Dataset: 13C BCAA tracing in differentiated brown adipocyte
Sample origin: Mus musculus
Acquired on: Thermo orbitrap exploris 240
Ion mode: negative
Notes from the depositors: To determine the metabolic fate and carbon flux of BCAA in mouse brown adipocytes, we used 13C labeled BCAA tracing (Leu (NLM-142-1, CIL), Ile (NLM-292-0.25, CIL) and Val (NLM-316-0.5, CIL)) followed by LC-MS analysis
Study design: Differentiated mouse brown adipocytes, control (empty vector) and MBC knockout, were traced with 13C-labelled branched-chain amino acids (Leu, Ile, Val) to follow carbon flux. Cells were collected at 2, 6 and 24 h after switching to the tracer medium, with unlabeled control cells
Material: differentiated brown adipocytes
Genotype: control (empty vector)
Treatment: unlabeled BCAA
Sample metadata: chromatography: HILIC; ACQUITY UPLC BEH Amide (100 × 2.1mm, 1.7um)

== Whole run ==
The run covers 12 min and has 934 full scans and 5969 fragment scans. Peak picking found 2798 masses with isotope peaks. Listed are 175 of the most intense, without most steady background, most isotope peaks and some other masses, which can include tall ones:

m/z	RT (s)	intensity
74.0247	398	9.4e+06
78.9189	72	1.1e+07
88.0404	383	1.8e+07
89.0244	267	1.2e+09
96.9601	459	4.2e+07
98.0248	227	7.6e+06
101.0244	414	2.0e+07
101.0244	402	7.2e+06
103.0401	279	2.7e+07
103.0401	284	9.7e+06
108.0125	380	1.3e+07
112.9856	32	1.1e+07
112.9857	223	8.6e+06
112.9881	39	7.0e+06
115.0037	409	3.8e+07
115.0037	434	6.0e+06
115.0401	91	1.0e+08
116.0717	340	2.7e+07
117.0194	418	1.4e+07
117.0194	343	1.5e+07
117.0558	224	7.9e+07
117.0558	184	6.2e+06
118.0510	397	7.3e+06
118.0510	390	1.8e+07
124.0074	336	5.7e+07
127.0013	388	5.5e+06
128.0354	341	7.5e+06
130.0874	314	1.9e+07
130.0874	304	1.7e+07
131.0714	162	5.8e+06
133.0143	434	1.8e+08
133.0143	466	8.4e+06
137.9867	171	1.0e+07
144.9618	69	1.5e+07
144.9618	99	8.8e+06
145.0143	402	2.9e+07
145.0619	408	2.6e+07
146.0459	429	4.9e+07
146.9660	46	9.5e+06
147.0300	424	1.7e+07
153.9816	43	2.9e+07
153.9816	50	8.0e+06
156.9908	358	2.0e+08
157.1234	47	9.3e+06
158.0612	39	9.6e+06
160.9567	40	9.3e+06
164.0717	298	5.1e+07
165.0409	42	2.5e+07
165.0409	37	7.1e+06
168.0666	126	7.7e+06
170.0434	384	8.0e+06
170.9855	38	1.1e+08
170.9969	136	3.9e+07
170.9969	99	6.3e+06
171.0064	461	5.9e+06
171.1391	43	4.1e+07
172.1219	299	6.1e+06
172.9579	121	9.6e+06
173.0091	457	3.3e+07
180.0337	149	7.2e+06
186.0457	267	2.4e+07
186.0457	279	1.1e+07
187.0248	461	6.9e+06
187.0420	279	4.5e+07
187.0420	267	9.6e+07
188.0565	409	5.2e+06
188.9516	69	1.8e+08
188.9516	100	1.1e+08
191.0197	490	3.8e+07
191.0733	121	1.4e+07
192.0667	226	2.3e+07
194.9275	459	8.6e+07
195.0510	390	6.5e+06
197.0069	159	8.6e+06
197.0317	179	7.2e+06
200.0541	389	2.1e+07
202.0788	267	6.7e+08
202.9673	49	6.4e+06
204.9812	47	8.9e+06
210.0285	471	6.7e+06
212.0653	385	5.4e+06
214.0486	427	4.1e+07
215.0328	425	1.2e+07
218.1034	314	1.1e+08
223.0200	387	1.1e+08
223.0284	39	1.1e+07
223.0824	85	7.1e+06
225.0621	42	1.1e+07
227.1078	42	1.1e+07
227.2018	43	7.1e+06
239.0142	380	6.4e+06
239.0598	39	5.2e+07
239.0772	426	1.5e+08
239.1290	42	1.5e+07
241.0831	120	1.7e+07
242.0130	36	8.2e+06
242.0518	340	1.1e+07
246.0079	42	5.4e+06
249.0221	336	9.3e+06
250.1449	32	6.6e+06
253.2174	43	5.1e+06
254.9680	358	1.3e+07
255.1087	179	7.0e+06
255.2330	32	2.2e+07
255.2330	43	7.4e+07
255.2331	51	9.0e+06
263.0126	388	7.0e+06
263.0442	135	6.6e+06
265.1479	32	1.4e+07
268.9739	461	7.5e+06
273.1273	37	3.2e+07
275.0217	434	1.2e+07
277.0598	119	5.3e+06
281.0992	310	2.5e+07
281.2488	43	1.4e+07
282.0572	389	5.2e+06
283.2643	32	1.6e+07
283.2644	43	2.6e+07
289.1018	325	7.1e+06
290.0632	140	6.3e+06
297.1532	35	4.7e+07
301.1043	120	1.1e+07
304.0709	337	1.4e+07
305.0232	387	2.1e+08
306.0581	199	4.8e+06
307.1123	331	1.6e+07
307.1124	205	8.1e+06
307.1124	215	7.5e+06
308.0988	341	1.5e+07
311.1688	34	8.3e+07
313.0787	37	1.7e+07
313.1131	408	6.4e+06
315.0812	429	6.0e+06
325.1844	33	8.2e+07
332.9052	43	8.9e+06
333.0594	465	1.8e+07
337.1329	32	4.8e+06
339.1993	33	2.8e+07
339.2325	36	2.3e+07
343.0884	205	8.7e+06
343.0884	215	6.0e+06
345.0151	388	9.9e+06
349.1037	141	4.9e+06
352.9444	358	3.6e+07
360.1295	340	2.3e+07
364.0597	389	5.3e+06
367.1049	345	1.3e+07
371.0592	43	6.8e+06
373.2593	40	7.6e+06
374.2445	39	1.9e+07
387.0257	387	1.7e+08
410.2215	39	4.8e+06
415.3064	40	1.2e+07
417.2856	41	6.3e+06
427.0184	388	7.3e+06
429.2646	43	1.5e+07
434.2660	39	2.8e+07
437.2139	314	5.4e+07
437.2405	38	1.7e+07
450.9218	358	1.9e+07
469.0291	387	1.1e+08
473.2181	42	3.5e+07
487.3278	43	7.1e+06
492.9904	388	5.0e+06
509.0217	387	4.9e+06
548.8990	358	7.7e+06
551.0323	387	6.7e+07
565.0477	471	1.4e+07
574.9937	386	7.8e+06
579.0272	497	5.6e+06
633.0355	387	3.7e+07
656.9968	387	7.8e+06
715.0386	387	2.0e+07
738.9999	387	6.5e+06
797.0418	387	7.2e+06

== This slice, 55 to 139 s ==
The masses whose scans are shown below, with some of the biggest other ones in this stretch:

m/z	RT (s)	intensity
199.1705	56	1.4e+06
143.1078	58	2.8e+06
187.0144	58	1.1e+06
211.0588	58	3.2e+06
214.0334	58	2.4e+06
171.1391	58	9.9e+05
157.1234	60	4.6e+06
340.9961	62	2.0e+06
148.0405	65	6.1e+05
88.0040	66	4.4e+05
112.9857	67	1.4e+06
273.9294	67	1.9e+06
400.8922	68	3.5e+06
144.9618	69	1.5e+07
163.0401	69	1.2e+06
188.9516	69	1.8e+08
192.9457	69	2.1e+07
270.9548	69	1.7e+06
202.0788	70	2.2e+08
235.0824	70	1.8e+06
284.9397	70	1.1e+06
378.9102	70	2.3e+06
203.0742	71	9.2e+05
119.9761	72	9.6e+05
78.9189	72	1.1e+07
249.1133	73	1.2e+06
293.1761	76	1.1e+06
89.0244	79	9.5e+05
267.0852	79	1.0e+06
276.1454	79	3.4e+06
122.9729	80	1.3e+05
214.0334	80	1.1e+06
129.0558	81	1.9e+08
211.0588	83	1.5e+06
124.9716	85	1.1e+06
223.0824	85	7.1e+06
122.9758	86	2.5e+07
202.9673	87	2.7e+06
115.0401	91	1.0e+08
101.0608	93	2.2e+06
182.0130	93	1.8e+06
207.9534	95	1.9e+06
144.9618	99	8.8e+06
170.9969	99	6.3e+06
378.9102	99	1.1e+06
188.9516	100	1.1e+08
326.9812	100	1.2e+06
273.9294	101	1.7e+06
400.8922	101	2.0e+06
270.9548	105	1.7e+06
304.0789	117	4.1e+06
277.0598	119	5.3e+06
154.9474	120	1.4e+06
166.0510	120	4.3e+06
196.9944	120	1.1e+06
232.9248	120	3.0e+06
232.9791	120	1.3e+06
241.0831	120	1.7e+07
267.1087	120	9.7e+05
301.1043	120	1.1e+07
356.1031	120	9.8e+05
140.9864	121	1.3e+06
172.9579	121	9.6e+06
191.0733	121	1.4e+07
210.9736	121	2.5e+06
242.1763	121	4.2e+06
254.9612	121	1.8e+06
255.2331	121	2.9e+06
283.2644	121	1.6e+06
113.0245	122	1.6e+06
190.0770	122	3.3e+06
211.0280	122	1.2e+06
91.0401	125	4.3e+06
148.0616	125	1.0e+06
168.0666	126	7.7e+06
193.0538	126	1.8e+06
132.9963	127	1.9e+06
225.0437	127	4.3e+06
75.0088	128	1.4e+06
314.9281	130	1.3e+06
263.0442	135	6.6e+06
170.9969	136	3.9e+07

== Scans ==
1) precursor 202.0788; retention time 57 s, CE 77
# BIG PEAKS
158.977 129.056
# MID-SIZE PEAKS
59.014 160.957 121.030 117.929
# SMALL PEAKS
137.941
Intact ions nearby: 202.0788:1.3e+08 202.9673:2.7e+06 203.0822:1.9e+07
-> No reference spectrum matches. Formula: undetermined.

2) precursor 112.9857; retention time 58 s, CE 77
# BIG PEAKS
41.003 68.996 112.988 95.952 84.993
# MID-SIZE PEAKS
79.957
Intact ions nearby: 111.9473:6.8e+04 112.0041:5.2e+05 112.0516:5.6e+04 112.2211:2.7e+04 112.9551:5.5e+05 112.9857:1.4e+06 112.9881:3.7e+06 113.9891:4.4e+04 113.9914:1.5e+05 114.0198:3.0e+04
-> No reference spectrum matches. Formula: undetermined. Neutral losses: CO2 to 68.996. Fragments with one fitting formula: 41.003 C2HO-.

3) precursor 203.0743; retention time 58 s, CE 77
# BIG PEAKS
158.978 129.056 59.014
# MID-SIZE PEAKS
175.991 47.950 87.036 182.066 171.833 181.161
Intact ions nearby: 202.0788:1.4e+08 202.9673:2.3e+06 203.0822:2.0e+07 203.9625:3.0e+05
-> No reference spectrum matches. Formula: undetermined. Fragments with one fitting formula: 129.056 C6H9O3-, 59.014 C2H3O2-. The spectrum may be mixed.

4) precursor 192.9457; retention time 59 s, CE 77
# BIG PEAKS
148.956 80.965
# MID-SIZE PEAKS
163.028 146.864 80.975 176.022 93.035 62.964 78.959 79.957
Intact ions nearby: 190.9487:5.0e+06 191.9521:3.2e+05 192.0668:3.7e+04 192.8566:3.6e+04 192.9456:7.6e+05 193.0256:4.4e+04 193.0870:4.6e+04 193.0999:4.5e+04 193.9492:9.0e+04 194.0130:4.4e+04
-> Reads as inorganic or metal-containing ion.

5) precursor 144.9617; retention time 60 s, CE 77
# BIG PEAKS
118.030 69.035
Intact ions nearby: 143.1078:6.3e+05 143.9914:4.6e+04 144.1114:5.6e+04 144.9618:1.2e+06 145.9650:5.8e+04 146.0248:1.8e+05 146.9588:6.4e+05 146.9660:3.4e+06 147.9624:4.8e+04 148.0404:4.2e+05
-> Composition C6H3Cl2-; not identified further. Possibly formed in the source. Much of the strong signal is not assigned to this ion.

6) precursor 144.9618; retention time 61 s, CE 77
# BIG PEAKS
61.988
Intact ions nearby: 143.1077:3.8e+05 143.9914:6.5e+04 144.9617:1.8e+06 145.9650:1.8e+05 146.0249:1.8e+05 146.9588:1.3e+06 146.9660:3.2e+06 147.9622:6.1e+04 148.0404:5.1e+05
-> Composition C6H3Cl2-; not identified further. Possibly formed in the source. Much of the strong signal is not assigned to this ion.

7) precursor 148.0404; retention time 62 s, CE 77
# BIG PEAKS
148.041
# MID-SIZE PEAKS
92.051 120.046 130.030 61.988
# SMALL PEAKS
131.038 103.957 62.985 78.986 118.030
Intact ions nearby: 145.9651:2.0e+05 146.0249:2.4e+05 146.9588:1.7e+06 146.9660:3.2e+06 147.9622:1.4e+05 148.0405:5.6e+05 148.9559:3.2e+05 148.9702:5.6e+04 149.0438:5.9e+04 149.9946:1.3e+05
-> Composition C8H6NO2-; not identified further.
Fragment ions: 92.051 C6H6N- (C2O2 lost); 118.030 C7H4NO- (CH2O lost); 120.046 C7H6NO- (CO lost); 131.038 C8H5NO-•; 148.041 C8H6NO2- (precursor)

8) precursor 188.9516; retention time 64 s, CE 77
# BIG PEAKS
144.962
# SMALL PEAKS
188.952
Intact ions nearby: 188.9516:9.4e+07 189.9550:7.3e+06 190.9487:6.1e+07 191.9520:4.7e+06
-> Likely formula C7H4Cl2O2 ([M-H]-, ion C7H3Cl2O2-). Likely class: Benzene and substituted derivatives.
Fragment ions: 144.962 C6H3Cl2- (CO2 lost); 188.952 C7H3Cl2O2- (precursor)
Structure candidates for C7H4Cl2O2 [M-H]-, most likely first: 2,4-Dichlorobenzoic acid, O=C(O)c1ccc(Cl)cc1Cl (41%); 3,4-dichlorobenzoic acid, O=C(O)c1ccc(Cl)c(Cl)c1 (15%); 2,5-dichlorobenzoic acid, O=C(O)c1cc(Cl)ccc1Cl (14%); none of these (30%)

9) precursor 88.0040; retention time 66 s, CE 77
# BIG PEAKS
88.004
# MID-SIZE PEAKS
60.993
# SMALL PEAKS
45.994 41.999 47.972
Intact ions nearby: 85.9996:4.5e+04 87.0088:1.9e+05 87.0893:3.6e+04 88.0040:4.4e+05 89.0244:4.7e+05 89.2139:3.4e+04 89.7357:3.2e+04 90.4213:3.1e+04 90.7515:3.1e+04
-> Composition C2H2NO3-; not identified further. Likely class: Carboxylic acids and derivatives.
Fragment ions: 41.999 CNO- (CH2O2 lost); 60.993 CHO3- (HCN lost); 88.004 C2H2NO3- (precursor)

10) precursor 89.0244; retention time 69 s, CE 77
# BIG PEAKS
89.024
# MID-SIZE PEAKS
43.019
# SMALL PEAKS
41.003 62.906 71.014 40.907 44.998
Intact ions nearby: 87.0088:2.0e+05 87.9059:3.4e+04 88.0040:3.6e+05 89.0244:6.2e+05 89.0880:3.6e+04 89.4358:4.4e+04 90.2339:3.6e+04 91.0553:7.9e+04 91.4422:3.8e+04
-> Composition C3H5O3-; not identified further.
Fragment ions: 41.003 C2HO- (CH4O2 lost); 43.019 C2H3O- (CH2O2 lost); 44.998 CHO2- (C2H4O lost); 71.014 C3H3O2- (H2O lost); 89.024 C3H5O3- (precursor)

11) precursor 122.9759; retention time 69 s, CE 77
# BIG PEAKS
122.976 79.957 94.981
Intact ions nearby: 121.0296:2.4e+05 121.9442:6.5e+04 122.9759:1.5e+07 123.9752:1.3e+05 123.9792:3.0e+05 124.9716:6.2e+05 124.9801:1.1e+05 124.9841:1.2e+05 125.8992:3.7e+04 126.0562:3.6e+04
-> Likely formula C2H4O4S ([M-H]-, ion C2H3O4S-). Likely class: Organic sulfonic acids and derivatives.
Fragment ions: 94.981 CH3O3S- (CO lost); 122.976 C2H3O4S- (precursor)
Structure candidates for C2H4O4S [M-H]-, most likely first: Sulfoacetaldehyde, O=CCS(=O)(=O)O (48%); oxirane-2-sulfonic acid, O=S(=O)(O)C1CO1 (4%); none of these (48%)

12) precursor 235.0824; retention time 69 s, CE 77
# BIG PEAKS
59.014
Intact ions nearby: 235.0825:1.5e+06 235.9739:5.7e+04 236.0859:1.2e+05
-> Composition C9H15O7-; not identified further.
Fragment ions: 59.014 C2H3O2-

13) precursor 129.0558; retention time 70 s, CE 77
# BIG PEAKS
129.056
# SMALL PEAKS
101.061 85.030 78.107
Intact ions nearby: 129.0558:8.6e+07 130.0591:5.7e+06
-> Composition C6H9O3-; not identified further.
Fragment ions: 85.030 C4H5O2- (C2H4O lost); 101.061 C5H9O2- (CO lost); 129.056 C6H9O3- (precursor)

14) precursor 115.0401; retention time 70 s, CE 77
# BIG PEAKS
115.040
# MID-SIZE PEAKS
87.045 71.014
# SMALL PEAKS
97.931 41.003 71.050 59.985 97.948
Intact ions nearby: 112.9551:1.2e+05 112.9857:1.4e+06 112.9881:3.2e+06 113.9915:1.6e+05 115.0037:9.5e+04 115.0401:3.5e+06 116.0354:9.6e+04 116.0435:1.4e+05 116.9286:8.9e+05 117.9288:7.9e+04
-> Composition C5H7O3-; not identified further.
Fragment ions: 41.003 C2HO- (C3H6O2 lost); 71.014 C3H3O2- (C2H4O lost); 71.050 C4H7O- (CO2 lost); 87.045 C4H7O2- (CO lost); 115.040 C5H7O3- (precursor)

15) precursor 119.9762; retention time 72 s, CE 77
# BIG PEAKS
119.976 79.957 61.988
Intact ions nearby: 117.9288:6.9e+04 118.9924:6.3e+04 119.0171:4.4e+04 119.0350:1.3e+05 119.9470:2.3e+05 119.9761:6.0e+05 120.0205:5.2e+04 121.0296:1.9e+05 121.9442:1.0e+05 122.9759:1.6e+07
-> Composition C2H2NO3S-; not identified further.

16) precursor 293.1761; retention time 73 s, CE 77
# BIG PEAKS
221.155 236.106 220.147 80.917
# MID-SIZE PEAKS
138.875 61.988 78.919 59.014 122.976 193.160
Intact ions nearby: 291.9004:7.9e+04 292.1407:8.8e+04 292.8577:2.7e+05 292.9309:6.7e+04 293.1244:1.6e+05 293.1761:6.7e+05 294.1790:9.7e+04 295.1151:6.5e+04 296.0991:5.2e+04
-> Composition C17H25O4-; not identified further.
Fragment ions: 59.014 C2H3O2-; 193.160 C13H21O-; 220.147 C14H20O2-•; 221.155 C14H21O2- (C3H4O2 lost); 236.106 C13H16O4-•

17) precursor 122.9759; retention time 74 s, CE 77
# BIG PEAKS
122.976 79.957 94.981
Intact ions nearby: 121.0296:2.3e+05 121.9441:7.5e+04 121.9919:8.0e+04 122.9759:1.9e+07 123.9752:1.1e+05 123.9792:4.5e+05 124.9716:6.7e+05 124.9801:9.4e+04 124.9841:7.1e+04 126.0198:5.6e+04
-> Likely formula C2H4O4S ([M-H]-, ion C2H3O4S-).
Fragment ions: 94.981 CH3O3S- (CO lost); 122.976 C2H3O4S- (precursor)
Structure candidates for C2H4O4S [M-H]-, most likely first: Sulfoacetaldehyde, O=CCS(=O)(=O)O (48%); oxirane-2-sulfonic acid, O=S(=O)(O)C1CO1 (4%); none of these (48%)

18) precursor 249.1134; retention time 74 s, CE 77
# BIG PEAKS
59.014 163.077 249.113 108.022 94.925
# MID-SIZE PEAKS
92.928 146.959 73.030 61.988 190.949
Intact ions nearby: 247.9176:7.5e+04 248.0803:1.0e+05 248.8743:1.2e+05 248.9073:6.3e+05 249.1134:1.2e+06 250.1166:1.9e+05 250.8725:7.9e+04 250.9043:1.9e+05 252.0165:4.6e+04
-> Composition C14H17O4-; not identified further.
Fragment ions: 59.014 C2H3O2-; 73.030 C3H5O2-; 108.022 C6H4O2-•; 163.077 C10H11O2- (C4H6O2 lost); 249.113 C14H17O4- (precursor)

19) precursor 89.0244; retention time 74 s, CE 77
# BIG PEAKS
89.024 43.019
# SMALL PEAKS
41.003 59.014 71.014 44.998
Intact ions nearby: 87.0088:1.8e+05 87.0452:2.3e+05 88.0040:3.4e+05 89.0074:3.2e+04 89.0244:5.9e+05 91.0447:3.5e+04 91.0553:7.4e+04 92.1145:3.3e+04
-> Composition C3H5O3-; not identified further.
Fragment ions: 41.003 C2HO- (CH4O2 lost); 43.019 C2H3O- (CH2O2 lost); 44.998 CHO2- (C2H4O lost); 59.014 C2H3O2- (CH2O lost); 71.014 C3H3O2- (H2O lost); 89.024 C3H5O3- (precursor)

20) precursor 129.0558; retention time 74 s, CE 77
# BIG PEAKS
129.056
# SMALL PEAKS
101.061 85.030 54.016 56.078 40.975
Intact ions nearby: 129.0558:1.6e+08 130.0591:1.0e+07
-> Composition C6H9O3-; not identified further.
Fragment ions: 85.030 C4H5O2- (C2H4O lost); 101.061 C5H9O2- (CO lost); 129.056 C6H9O3- (precursor)

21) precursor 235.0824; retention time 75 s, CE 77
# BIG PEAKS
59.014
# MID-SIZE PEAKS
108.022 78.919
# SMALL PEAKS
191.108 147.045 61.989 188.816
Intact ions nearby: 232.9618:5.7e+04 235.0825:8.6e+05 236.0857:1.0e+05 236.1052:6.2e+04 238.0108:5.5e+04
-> Composition C9H15O7-; not identified further.
Fragment ions: 59.014 C2H3O2-

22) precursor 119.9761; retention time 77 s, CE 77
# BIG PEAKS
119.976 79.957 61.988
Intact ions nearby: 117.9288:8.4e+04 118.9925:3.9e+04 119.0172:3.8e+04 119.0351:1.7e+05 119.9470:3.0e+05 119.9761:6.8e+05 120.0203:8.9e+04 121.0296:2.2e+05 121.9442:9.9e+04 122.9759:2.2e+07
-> Composition C2H2NO3S-; not identified further.

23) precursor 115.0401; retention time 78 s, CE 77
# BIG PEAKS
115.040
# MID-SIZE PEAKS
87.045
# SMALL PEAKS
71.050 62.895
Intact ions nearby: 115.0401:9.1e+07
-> Likely formula C5H8O3 ([M-H]-, ion C5H7O3-).
Fragment ions: 71.050 C4H7O- (CO2 lost); 87.045 C4H7O2- (CO lost); 115.040 C5H7O3- (precursor)
Structure candidates for C5H8O3 [M-H]-, most likely first: alpha-Ketoisovaleric acid, CC(C)C(=O)C(=O)O (36%); 2-Oxopentanoic acid, CCCC(=O)C(=O)O (5%); none of these (59%)

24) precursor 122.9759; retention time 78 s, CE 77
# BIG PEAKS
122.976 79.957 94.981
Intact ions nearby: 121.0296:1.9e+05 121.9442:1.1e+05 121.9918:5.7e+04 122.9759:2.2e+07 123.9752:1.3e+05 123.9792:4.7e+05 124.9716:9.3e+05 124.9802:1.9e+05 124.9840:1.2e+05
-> Likely formula C2H4O4S ([M-H]-, ion C2H3O4S-).
Fragment ions: 94.981 CH3O3S- (CO lost); 122.976 C2H3O4S- (precursor)
Structure candidates for C2H4O4S [M-H]-, most likely first: Sulfoacetaldehyde, O=CCS(=O)(=O)O (48%); oxirane-2-sulfonic acid, O=S(=O)(O)C1CO1 (4%); none of these (48%)

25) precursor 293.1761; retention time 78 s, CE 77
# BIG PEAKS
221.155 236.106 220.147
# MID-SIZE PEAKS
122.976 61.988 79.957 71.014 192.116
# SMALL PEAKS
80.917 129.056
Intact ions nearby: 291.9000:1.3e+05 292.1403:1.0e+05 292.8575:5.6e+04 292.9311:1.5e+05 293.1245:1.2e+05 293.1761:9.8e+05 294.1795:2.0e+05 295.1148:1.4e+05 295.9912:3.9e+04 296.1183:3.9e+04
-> Composition C17H25O4-; not identified further.
Fragment ions: 71.014 C3H3O2-; 129.056 C6H9O3-; 220.147 C14H20O2-•; 221.155 C14H21O2- (C3H4O2 lost); 236.106 C13H16O4-•

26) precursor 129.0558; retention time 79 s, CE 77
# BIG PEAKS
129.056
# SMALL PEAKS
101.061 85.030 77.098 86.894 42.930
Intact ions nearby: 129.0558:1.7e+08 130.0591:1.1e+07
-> Composition C6H9O3-; not identified further.
Fragment ions: 85.030 C4H5O2- (C2H4O lost); 101.061 C5H9O2- (CO lost); 129.056 C6H9O3- (precursor)

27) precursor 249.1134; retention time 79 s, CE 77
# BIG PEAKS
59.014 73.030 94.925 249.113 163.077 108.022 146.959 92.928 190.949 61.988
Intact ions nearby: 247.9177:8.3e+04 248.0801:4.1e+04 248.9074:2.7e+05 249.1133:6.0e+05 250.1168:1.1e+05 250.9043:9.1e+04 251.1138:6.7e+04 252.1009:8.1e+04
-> Composition C14H17O4-; not identified further.
Fragment ions: 59.014 C2H3O2-; 73.030 C3H5O2-; 108.022 C6H4O2-•; 163.077 C10H11O2- (C4H6O2 lost); 249.113 C14H17O4- (precursor)

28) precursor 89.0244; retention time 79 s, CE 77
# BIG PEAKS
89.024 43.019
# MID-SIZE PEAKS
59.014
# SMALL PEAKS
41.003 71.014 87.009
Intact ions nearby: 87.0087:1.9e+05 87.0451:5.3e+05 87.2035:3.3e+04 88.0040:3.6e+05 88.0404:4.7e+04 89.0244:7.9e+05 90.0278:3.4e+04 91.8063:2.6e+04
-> Composition C3H5O3-; not identified further.
Fragment ions: 41.003 C2HO- (CH4O2 lost); 43.019 C2H3O- (CH2O2 lost); 59.014 C2H3O2- (CH2O lost); 71.014 C3H3O2- (H2O lost); 89.024 C3H5O3- (precursor)

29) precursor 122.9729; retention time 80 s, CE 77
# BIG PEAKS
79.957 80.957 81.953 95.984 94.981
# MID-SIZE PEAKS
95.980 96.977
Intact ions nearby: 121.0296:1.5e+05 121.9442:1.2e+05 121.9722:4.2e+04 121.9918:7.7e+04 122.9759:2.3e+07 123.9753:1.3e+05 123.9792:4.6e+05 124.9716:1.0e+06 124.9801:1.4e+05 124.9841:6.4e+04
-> Reads as inorganic or metal-containing ion.

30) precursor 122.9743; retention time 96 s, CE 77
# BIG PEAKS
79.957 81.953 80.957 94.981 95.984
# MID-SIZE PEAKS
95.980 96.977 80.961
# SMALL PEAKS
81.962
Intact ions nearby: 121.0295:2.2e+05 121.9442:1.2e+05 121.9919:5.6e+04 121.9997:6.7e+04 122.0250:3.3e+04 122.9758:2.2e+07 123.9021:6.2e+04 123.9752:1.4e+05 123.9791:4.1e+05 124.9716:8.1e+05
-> Reads as inorganic or metal-containing ion.

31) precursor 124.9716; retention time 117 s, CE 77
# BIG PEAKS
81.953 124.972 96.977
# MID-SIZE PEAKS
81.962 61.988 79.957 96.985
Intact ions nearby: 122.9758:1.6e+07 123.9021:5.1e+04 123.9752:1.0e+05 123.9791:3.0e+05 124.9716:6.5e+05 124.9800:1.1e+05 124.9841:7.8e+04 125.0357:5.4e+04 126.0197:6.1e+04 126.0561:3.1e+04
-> Reads as inorganic or metal-containing ion.

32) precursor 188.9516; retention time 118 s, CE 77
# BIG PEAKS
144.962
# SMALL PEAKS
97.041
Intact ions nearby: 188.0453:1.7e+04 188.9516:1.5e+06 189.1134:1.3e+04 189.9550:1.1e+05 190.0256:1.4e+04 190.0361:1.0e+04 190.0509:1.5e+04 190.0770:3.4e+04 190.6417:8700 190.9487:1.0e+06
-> Likely formula C7H4Cl2O2 ([M-H]-, ion C7H3Cl2O2-). This scan alone may not settle the call.
Fragment ions: 144.962 C6H3Cl2- (CO2 lost)
Structure candidates for C7H4Cl2O2 [M-H]-, most likely first: 2,4-Dichlorobenzoic acid, O=C(O)c1ccc(Cl)cc1Cl (32%); 2,6-dichlorobenzoic acid, O=C(O)c1c(Cl)cccc1Cl (10%); 2,5-dichlorobenzoic acid, O=C(O)c1cc(Cl)ccc1Cl (4%); 3,4-dichlorobenzoic acid, O=C(O)c1ccc(Cl)c(Cl)c1 (4%); 2,3-dichlorobenzoic acid, O=C(O)c1cccc(Cl)c1Cl (4%); none of these (46%)

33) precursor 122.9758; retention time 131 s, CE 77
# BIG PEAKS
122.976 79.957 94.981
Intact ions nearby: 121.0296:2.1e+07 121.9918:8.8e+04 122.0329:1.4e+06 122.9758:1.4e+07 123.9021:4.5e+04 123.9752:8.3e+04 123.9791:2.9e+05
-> Likely formula C2H4O4S ([M-H]-, ion C2H3O4S-). Likely class: Organic sulfonic acids and derivatives.
Fragment ions: 94.981 CH3O3S- (CO lost); 122.976 C2H3O4S- (precursor)
Structure candidates for C2H4O4S [M-H]-, most likely first: Sulfoacetaldehyde, O=CCS(=O)(=O)O (48%); oxirane-2-sulfonic acid, O=S(=O)(O)C1CO1 (4%); none of these (48%)

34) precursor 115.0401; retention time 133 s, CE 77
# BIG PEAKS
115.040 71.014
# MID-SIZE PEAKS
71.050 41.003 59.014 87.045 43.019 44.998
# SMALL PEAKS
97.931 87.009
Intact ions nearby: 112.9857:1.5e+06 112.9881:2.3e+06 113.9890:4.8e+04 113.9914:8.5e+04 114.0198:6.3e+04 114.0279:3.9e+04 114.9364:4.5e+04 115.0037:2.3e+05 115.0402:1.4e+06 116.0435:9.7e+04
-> Composition C5H7O3-; not identified further.
Fragment ions: 41.003 C2HO- (C3H6O2 lost); 43.019 C2H3O- (C3H4O2 lost); 44.998 CHO2- (C4H6O lost); 59.014 C2H3O2- (C3H4O lost); 71.014 C3H3O2- (C2H4O lost); 71.050 C4H7O- (CO2 lost); 87.009 C3H3O3- (C2H4 lost); 87.045 C4H7O2- (CO lost); 115.040 C5H7O3- (precursor)

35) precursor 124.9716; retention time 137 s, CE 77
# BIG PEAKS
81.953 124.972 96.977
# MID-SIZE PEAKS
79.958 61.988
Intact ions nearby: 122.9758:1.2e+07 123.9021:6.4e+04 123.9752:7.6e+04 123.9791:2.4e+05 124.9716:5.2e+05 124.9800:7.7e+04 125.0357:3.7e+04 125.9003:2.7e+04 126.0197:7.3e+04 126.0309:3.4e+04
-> Reads as inorganic or metal-containing ion.

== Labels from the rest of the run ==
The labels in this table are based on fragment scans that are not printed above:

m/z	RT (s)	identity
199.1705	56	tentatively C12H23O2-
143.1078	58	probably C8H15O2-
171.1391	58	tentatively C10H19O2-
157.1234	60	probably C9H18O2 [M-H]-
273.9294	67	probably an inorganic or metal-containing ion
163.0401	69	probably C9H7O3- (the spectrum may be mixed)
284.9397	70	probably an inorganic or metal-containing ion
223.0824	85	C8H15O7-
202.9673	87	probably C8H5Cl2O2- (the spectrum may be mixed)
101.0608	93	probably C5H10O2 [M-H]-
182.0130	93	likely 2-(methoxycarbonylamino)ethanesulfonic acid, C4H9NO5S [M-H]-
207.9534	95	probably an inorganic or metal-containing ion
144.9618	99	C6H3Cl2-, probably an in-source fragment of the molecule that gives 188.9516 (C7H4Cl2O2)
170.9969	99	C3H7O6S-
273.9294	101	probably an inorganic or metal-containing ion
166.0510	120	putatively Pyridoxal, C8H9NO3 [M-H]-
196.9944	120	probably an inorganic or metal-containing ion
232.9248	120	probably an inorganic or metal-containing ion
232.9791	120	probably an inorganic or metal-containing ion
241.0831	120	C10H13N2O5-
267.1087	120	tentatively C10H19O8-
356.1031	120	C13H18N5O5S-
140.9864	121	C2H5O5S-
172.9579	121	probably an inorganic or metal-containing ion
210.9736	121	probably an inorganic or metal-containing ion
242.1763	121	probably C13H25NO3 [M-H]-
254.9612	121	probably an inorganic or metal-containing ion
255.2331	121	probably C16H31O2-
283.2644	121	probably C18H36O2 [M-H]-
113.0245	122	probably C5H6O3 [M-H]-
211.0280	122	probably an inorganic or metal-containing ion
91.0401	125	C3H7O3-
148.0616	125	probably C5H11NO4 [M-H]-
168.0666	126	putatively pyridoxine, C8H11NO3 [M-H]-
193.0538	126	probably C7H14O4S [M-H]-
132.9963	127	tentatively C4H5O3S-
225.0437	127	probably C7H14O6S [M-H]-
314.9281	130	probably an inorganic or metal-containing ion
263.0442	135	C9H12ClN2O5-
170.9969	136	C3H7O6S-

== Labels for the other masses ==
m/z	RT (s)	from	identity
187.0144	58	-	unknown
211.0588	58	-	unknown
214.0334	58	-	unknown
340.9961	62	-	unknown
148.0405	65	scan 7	C8H6NO2-
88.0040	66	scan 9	C2H2NO3-
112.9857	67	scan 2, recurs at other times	unknown (perhaps background, or a peak's tail)
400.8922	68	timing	probably [2M+Na-2H]- of the molecule that gives 188.9516 (C7H4Cl2O2)
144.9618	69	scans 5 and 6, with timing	C6H3Cl2-, probably an in-source fragment of the molecule that gives 188.9516 (C7H4Cl2O2)
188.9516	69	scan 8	probably C7H4Cl2O2 [M-H]-
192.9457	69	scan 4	probably an inorganic or metal-containing ion
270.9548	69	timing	probably [M-H+CH3COONa]- of the molecule that gives 188.9516 (C7H4Cl2O2)
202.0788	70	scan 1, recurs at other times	unknown (perhaps background, or a peak's tail)
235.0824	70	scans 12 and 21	C9H15O7-
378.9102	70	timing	probably [2M-H]- of the molecule that gives 188.9516 (C7H4Cl2O2)
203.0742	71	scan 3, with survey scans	probably an isotope peak of 202.0788
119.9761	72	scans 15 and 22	C2H2NO3S-
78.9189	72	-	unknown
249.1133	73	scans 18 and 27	C14H17O4-
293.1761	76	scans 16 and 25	C17H25O4-
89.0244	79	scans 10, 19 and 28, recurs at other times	C3H5O3- (perhaps background, or a peak's tail)
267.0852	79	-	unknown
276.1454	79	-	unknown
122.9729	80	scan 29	probably an inorganic or metal-containing ion
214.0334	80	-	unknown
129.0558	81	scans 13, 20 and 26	C6H9O3-
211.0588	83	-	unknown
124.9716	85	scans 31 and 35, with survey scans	probably an isotope peak of 122.9758
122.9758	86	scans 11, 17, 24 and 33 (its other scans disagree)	probably C2H4O4S [M-H]-
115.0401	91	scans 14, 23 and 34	probably C5H8O3 [M-H]-
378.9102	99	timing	probably [2M-H]- of the molecule that gives 188.9516 (C7H4Cl2O2)
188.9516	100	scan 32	probably C7H4Cl2O2 [M-H]-
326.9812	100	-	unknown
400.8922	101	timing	probably [2M+Na-2H]- of the molecule that gives 188.9516 (C7H4Cl2O2)
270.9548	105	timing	probably [M-H+CH3COONa]- of the molecule that gives 188.9516 (C7H4Cl2O2)
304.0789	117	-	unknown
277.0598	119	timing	probably [M+Cl]- of the molecule that gives 241.0831 (C10H14N2O5)
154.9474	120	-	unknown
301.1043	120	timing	probably [M+CH3COO]- of the molecule that gives 241.0831 (C10H14N2O5)
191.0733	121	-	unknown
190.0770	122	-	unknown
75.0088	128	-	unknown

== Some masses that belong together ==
- At 69 s, 5 masses probably come from one molecule, C7H4Cl2O2: 188.9516 [M-H]-, 270.9548 [M-H+CH3COONa]-, 378.9102 [2M-H]-, 400.8922 [2M+Na-2H]- and 144.9618 fragment.
- At 100 s, 5 masses probably come from one molecule, C7H4Cl2O2: 188.9516 [M-H]-, 270.9548 [M-H+CH3COONa]-, 378.9102 [2M-H]-, 400.8922 [2M+Na-2H]- and 144.9618 fragment.
- At 120 s, 3 masses probably come from one molecule, C10H14N2O5: 241.0831 [M-H]-, 301.1043 [M+CH3COO]- and 277.0598 [M+Cl]-.